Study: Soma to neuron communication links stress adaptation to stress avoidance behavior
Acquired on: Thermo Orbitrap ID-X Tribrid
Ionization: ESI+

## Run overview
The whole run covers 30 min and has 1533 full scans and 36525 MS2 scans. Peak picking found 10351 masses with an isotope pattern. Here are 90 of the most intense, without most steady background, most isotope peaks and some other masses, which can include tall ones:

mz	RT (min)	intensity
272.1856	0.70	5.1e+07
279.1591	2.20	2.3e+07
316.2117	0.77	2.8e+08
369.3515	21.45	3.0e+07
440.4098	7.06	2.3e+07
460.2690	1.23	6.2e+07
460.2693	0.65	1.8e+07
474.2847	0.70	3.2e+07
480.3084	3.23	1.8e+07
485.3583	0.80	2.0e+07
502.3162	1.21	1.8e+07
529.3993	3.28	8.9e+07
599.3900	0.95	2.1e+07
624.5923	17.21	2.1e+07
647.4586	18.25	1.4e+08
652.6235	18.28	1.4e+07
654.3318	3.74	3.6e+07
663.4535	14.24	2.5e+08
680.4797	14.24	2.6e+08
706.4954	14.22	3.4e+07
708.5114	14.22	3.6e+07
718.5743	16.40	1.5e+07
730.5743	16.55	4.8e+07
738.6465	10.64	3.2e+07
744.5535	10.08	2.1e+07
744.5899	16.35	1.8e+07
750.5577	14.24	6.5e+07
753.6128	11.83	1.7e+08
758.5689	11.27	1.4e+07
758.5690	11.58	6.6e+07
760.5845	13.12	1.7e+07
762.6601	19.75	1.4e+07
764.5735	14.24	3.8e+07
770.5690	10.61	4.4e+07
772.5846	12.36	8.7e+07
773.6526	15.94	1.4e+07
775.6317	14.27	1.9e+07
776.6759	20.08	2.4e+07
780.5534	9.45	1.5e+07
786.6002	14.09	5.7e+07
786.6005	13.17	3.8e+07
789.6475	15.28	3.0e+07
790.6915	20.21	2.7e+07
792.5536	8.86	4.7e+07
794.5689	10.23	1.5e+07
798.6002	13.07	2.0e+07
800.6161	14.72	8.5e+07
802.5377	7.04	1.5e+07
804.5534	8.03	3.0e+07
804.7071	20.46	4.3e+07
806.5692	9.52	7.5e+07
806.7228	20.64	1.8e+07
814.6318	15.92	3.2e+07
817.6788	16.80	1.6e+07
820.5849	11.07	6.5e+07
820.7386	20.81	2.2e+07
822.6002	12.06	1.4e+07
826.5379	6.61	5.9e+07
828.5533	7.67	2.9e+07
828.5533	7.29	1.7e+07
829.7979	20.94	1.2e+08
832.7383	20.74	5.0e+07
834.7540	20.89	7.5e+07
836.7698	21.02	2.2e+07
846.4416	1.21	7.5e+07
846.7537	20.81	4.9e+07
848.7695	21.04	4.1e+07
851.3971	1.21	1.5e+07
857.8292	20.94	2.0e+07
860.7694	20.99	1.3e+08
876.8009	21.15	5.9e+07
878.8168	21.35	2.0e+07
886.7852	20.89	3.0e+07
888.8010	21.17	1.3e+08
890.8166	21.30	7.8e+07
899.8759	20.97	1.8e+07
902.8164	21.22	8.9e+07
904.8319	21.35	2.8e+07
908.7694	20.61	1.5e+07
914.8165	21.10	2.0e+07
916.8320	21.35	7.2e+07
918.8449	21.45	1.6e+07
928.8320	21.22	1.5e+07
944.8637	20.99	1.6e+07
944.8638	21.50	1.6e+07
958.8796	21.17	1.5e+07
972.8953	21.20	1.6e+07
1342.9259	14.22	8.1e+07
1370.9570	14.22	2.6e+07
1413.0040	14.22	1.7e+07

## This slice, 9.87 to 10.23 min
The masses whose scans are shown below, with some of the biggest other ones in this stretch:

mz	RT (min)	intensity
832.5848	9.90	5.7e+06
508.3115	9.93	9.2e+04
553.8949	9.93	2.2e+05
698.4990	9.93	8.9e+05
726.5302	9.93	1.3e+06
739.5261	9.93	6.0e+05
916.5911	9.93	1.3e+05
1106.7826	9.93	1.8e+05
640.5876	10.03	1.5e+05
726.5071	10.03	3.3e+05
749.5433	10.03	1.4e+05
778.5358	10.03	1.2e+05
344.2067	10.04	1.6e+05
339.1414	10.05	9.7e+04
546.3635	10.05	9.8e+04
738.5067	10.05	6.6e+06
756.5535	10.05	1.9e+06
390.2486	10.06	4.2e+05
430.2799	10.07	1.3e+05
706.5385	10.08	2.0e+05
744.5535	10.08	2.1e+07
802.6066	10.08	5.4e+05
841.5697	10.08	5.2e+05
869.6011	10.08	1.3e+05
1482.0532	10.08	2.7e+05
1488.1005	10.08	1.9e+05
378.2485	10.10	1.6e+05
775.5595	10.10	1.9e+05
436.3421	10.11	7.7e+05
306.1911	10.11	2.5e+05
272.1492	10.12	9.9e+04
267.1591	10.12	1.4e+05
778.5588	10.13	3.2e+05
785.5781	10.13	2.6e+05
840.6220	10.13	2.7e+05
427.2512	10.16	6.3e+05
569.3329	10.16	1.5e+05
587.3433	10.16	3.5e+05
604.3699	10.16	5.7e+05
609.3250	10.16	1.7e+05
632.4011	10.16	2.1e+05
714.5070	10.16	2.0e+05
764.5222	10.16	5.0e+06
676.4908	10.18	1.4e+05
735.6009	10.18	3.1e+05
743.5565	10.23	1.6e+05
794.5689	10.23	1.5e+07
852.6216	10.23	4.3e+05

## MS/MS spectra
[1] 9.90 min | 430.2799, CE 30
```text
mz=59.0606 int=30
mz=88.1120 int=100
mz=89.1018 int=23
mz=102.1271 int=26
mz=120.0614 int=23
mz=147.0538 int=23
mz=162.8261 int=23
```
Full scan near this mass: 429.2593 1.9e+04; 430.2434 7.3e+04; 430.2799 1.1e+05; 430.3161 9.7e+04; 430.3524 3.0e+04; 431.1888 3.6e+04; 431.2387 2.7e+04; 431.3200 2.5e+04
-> Fragments with one fitting formula: 88.1120 C5H14N+, 59.0606 C2H7N2+. The spectrum may be mixed.

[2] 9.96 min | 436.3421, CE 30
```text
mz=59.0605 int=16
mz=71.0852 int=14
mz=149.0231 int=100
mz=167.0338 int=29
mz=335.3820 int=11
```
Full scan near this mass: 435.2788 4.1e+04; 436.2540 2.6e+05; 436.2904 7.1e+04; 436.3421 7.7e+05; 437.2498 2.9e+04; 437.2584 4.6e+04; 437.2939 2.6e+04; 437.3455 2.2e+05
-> Likely formula C26H42O4 ([M+NH4]+, ion C26H46NO4+). Confidence 0.92. Class: Benzene and substituted derivatives.
Possible structures for C26H42O4 [M+NH4]+ (probability): Dinonyl phthalate, CCCCCCCCCOC(=O)c1ccccc1C(=O)OCCCCCCCCC 0.11; Octyl decyl phthalate, CCCCCCCCCCOC(=O)c1ccccc1C(=O)OCCCCCCCC 0.05; 1-O-heptyl 2-O-undecyl benzene-1,2-dicarboxylate, CCCCCCCCCCCOC(=O)c1ccccc1C(=O)OCCCCCCC 0.04; bis(2-ethylheptyl) benzene-1,2-dicarboxylate, CCCCCC(CC)COC(=O)c1ccccc1C(=O)OCC(CC)CCCCC 0.03; none of these 0.77
Peak assignments: 167.0338 C8H7O4+; 149.0231 C8H5O3+; 71.0852 C5H11+

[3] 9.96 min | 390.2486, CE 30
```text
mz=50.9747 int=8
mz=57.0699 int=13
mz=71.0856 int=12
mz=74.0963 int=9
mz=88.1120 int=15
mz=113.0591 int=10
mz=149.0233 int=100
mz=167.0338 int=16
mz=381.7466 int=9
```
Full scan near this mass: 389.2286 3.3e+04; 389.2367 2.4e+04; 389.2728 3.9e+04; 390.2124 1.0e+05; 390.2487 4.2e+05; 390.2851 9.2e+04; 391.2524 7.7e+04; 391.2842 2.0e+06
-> Fragments with one fitting formula: 113.0591 C6H9O2+, 88.1120 C5H14N+, 74.0963 C4H12N+, 71.0856 C5H11+, 57.0699 C4H9+.

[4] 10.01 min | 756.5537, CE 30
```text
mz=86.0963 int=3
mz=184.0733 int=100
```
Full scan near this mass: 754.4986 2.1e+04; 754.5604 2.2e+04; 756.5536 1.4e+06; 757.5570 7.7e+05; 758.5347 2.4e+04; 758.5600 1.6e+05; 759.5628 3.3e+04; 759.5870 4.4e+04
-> Likely formula C42H78NO8P ([M+H]+, ion C42H79NO8P+). Confidence 0.95. Class: Glycerophospholipids.
Peak assignments: 184.0733 C5H15NO4P+

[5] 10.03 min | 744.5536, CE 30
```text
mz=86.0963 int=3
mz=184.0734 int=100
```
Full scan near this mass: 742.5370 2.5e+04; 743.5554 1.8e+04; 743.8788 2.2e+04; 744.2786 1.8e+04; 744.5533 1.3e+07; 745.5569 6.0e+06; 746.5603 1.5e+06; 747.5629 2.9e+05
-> Likely formula C41H78NO8P ([M+H]+, ion C41H79NO8P+). Confidence 1.00. Class: Glycerophospholipids.
Peak assignments: 184.0734 C5H15NO4P+

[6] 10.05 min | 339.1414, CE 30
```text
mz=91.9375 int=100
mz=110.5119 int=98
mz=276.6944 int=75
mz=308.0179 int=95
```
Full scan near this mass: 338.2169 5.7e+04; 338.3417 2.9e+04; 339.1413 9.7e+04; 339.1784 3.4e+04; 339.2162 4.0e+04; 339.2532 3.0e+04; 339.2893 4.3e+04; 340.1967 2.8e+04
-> Composition C15H24NaO7+; not identified further. This ion alone may not settle the call. Some main peaks are unassigned, so the spectrum may be mixed. The spectrum may be mixed.

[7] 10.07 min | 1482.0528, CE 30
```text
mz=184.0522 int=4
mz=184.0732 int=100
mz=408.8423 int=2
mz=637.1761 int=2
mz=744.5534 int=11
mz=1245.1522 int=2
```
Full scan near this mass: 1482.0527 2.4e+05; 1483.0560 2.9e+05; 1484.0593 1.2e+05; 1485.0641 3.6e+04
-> Tentative composition C80H152N2NaO16P2+.

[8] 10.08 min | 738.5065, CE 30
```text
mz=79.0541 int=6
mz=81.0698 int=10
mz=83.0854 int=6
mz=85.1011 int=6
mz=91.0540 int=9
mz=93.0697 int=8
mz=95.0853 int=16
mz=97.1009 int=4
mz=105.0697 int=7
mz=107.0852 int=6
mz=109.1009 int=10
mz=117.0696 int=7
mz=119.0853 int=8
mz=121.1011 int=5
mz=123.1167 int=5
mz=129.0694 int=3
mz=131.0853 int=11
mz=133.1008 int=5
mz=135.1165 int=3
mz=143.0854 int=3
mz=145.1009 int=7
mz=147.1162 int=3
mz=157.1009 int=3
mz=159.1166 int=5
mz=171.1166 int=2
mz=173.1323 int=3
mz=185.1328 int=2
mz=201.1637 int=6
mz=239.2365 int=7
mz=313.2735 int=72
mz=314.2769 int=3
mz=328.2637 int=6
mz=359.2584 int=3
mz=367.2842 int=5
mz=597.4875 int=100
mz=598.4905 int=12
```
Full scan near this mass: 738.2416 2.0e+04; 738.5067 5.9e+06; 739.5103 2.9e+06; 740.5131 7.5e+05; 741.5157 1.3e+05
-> [M+H]+ of PE 36:5, C41H72NO8P (rule-based lipid annotation).
Peak assignments: 597.4875 C39H65O4+ (loss of C2H8NO4P); 367.2842 C22H39O4+; 328.2637 C22H34NO+; 313.2735 C19H37O3+; 239.2365 C16H31O+; 201.1637 C15H21+; 159.1166 C12H15+; 145.1009 C11H13+; 133.1008 C10H13+; 131.0853 C10H11+; 123.1167 C9H15+; 121.1011 C9H13+; 119.0853 C9H11+; 117.0696 C9H9+; 109.1009 C8H13+; 107.0852 C8H11+; 105.0697 C8H9+; 95.0853 C7H11+; 93.0697 C7H9+; 91.0540 C7H7+; 85.1011 C6H13+; 83.0854 C6H11+; 81.0698 C6H9+; 79.0541 C6H7+

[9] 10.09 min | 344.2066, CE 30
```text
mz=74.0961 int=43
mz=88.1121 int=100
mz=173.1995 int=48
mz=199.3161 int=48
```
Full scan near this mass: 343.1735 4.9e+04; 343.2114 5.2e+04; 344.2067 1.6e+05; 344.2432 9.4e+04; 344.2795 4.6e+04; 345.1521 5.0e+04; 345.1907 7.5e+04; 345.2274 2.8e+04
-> Tentative composition C17H30NO6+. This ion alone may not settle the call. Confidence 0.73. The spectrum may be mixed.
Peak assignments: 88.1121 C5H14N+; 74.0961 C4H12N+

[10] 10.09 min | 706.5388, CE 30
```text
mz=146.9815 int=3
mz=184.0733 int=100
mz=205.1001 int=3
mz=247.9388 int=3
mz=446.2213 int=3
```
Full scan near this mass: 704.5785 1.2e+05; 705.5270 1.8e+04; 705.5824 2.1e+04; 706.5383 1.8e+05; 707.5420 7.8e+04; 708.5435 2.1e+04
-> Probably PC 30:0, C38H76NO8P, as [M+H]+. Confidence 0.72.
Peak assignments: 184.0733 C5H15NO4P+

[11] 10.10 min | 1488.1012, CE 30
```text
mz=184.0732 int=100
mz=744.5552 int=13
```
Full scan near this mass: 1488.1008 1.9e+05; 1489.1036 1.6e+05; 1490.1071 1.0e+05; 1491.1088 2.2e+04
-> Tentative composition C82H157N2O16P2+.
Peak assignments: 184.0732 C5H15NO4P+

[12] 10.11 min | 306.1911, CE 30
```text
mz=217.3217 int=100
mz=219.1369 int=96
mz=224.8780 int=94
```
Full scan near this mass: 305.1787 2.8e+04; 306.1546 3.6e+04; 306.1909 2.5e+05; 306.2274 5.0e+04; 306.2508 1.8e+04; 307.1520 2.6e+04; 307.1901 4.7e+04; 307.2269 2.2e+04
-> Tentative composition C14H28NO6+. This ion alone may not settle the call. Some main peaks are unassigned, so the spectrum may be mixed.

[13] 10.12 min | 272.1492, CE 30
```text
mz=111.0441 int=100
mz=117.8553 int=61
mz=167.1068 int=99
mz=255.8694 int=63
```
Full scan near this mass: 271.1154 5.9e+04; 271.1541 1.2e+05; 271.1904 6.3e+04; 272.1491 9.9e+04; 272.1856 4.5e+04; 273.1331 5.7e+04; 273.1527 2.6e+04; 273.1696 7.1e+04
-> Tentative composition C13H22NO5+. A better scan would help confirm this. Confidence 0.81.
Peak assignments: 167.1068 C10H15O2+ (loss of C3H7NO3); 111.0441 C6H7O2+ (loss of C7H15NO3)

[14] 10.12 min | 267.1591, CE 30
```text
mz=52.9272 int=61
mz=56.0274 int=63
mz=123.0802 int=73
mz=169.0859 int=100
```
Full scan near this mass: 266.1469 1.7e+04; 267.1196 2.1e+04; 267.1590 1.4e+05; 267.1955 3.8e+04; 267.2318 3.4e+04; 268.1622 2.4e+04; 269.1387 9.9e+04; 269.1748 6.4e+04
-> Composition C15H23O4+; not identified further. Confidence 0.92.
Peak assignments: 169.0859 C9H13O3+ (loss of C6H10O); 123.0802 C8H11O+ (loss of C7H12O3)

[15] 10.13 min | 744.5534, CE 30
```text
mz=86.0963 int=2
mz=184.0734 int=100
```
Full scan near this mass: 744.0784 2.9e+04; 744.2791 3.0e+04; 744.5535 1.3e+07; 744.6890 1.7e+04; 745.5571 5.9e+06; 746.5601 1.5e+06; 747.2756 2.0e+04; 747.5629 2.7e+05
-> Likely formula C41H78NO8P ([M+H]+, ion C41H79NO8P+). Confidence 1.00. Class: Glycerophospholipids.
Peak assignments: 184.0734 C5H15NO4P+

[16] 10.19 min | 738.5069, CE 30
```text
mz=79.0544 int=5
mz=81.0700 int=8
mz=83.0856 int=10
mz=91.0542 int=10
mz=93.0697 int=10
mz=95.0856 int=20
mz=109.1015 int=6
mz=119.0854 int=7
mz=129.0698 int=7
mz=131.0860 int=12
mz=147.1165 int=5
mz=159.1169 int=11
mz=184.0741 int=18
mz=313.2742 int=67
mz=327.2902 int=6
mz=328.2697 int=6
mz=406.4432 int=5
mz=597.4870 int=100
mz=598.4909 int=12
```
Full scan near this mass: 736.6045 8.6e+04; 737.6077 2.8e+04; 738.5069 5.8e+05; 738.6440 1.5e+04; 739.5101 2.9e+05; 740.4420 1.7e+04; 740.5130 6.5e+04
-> Composition C41H73NO8P+; not identified further. Confidence 0.99. Class: Glycerophospholipids.
Peak assignments: 597.4870 C39H65O4+ (loss of C2H8NO4P); 313.2742 C19H37O3+; 159.1169 C12H15+; 147.1165 C11H15+; 131.0860 C10H11+; 129.0698 C10H9+; 119.0854 C9H11+; 109.1015 C8H13+; 95.0856 C7H11+; 93.0697 C7H9+; 91.0542 C7H7+; 83.0856 C6H11+; 81.0700 C6H9+; 79.0544 C6H7+

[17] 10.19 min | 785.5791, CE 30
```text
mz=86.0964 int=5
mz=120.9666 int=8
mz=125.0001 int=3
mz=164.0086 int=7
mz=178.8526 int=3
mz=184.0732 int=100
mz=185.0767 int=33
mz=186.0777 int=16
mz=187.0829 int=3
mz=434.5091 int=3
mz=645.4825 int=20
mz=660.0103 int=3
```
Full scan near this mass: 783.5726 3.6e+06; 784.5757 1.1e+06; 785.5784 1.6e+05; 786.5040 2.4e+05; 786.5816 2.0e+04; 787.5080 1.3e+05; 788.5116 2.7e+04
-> Tentative composition C43H82N2O8P+. This ion alone may not settle the call. Confidence 0.79.
Peak assignments: 645.4825 C36H70O7P+ (loss of C7H12N2O); 184.0732 C5H15NO4P+; 86.0964 C5H12N+

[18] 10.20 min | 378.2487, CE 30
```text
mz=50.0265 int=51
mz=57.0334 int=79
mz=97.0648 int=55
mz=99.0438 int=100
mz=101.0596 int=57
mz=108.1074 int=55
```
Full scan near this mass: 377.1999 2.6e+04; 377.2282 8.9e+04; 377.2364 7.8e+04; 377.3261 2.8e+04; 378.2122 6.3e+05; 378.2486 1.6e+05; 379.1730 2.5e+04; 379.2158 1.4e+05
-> Composition C18H36NO7+; not identified further. Confidence 0.92.
Peak assignments: 101.0596 C5H9O2+; 99.0438 C5H7O2+; 97.0648 C6H9O+; 57.0334 C3H5O+

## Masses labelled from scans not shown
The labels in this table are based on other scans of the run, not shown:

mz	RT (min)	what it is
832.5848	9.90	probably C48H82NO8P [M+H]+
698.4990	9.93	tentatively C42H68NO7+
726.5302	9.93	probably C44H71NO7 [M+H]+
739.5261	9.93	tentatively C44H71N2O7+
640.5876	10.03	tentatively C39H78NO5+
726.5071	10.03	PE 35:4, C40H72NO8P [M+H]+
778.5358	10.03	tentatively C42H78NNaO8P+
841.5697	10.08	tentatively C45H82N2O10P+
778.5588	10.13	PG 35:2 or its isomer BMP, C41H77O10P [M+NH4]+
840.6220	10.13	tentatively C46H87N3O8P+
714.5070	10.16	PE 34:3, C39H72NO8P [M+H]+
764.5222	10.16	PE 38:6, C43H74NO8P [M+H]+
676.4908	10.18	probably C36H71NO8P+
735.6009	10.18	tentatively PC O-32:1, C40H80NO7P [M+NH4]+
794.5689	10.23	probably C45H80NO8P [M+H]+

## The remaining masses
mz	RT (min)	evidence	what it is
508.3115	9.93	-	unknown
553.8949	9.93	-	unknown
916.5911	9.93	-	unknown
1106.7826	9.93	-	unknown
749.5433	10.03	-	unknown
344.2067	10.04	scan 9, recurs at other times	tentatively C17H30NO6+ (the spectrum may be mixed) (perhaps background, or a peak's tail)
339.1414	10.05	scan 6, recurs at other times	probably C15H24NaO7+ (the spectrum may be mixed) (perhaps background, or a peak's tail)
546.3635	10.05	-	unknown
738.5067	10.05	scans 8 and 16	PE 36:5, C41H72NO8P [M+H]+
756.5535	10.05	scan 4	probably C42H78NO8P [M+H]+
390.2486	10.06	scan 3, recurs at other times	unknown (perhaps background, or a peak's tail)
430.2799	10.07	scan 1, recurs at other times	unknown (perhaps background, or a peak's tail)
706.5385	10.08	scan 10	likely PC 30:0, C38H76NO8P [M+H]+
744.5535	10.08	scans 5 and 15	probably C41H78NO8P [M+H]+
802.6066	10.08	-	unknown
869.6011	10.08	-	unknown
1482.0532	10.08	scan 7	tentatively C80H152N2NaO16P2+
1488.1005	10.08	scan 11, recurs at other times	tentatively C82H157N2O16P2+ (perhaps background, or a peak's tail)
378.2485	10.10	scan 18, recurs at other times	C18H36NO7+ (perhaps background, or a peak's tail)
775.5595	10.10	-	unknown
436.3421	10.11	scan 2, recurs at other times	probably C26H42O4 [M+NH4]+ (perhaps background, or a peak's tail)
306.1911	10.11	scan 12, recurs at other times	tentatively C14H28NO6+ (the spectrum may be mixed) (perhaps background, or a peak's tail)
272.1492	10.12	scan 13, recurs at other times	tentatively C13H22NO5+ (perhaps background, or a peak's tail)
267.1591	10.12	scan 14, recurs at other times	C15H23O4+ (perhaps background, or a peak's tail)
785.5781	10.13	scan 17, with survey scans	probably an isotope peak of 782.5690, and not the ion that its scan alone suggests
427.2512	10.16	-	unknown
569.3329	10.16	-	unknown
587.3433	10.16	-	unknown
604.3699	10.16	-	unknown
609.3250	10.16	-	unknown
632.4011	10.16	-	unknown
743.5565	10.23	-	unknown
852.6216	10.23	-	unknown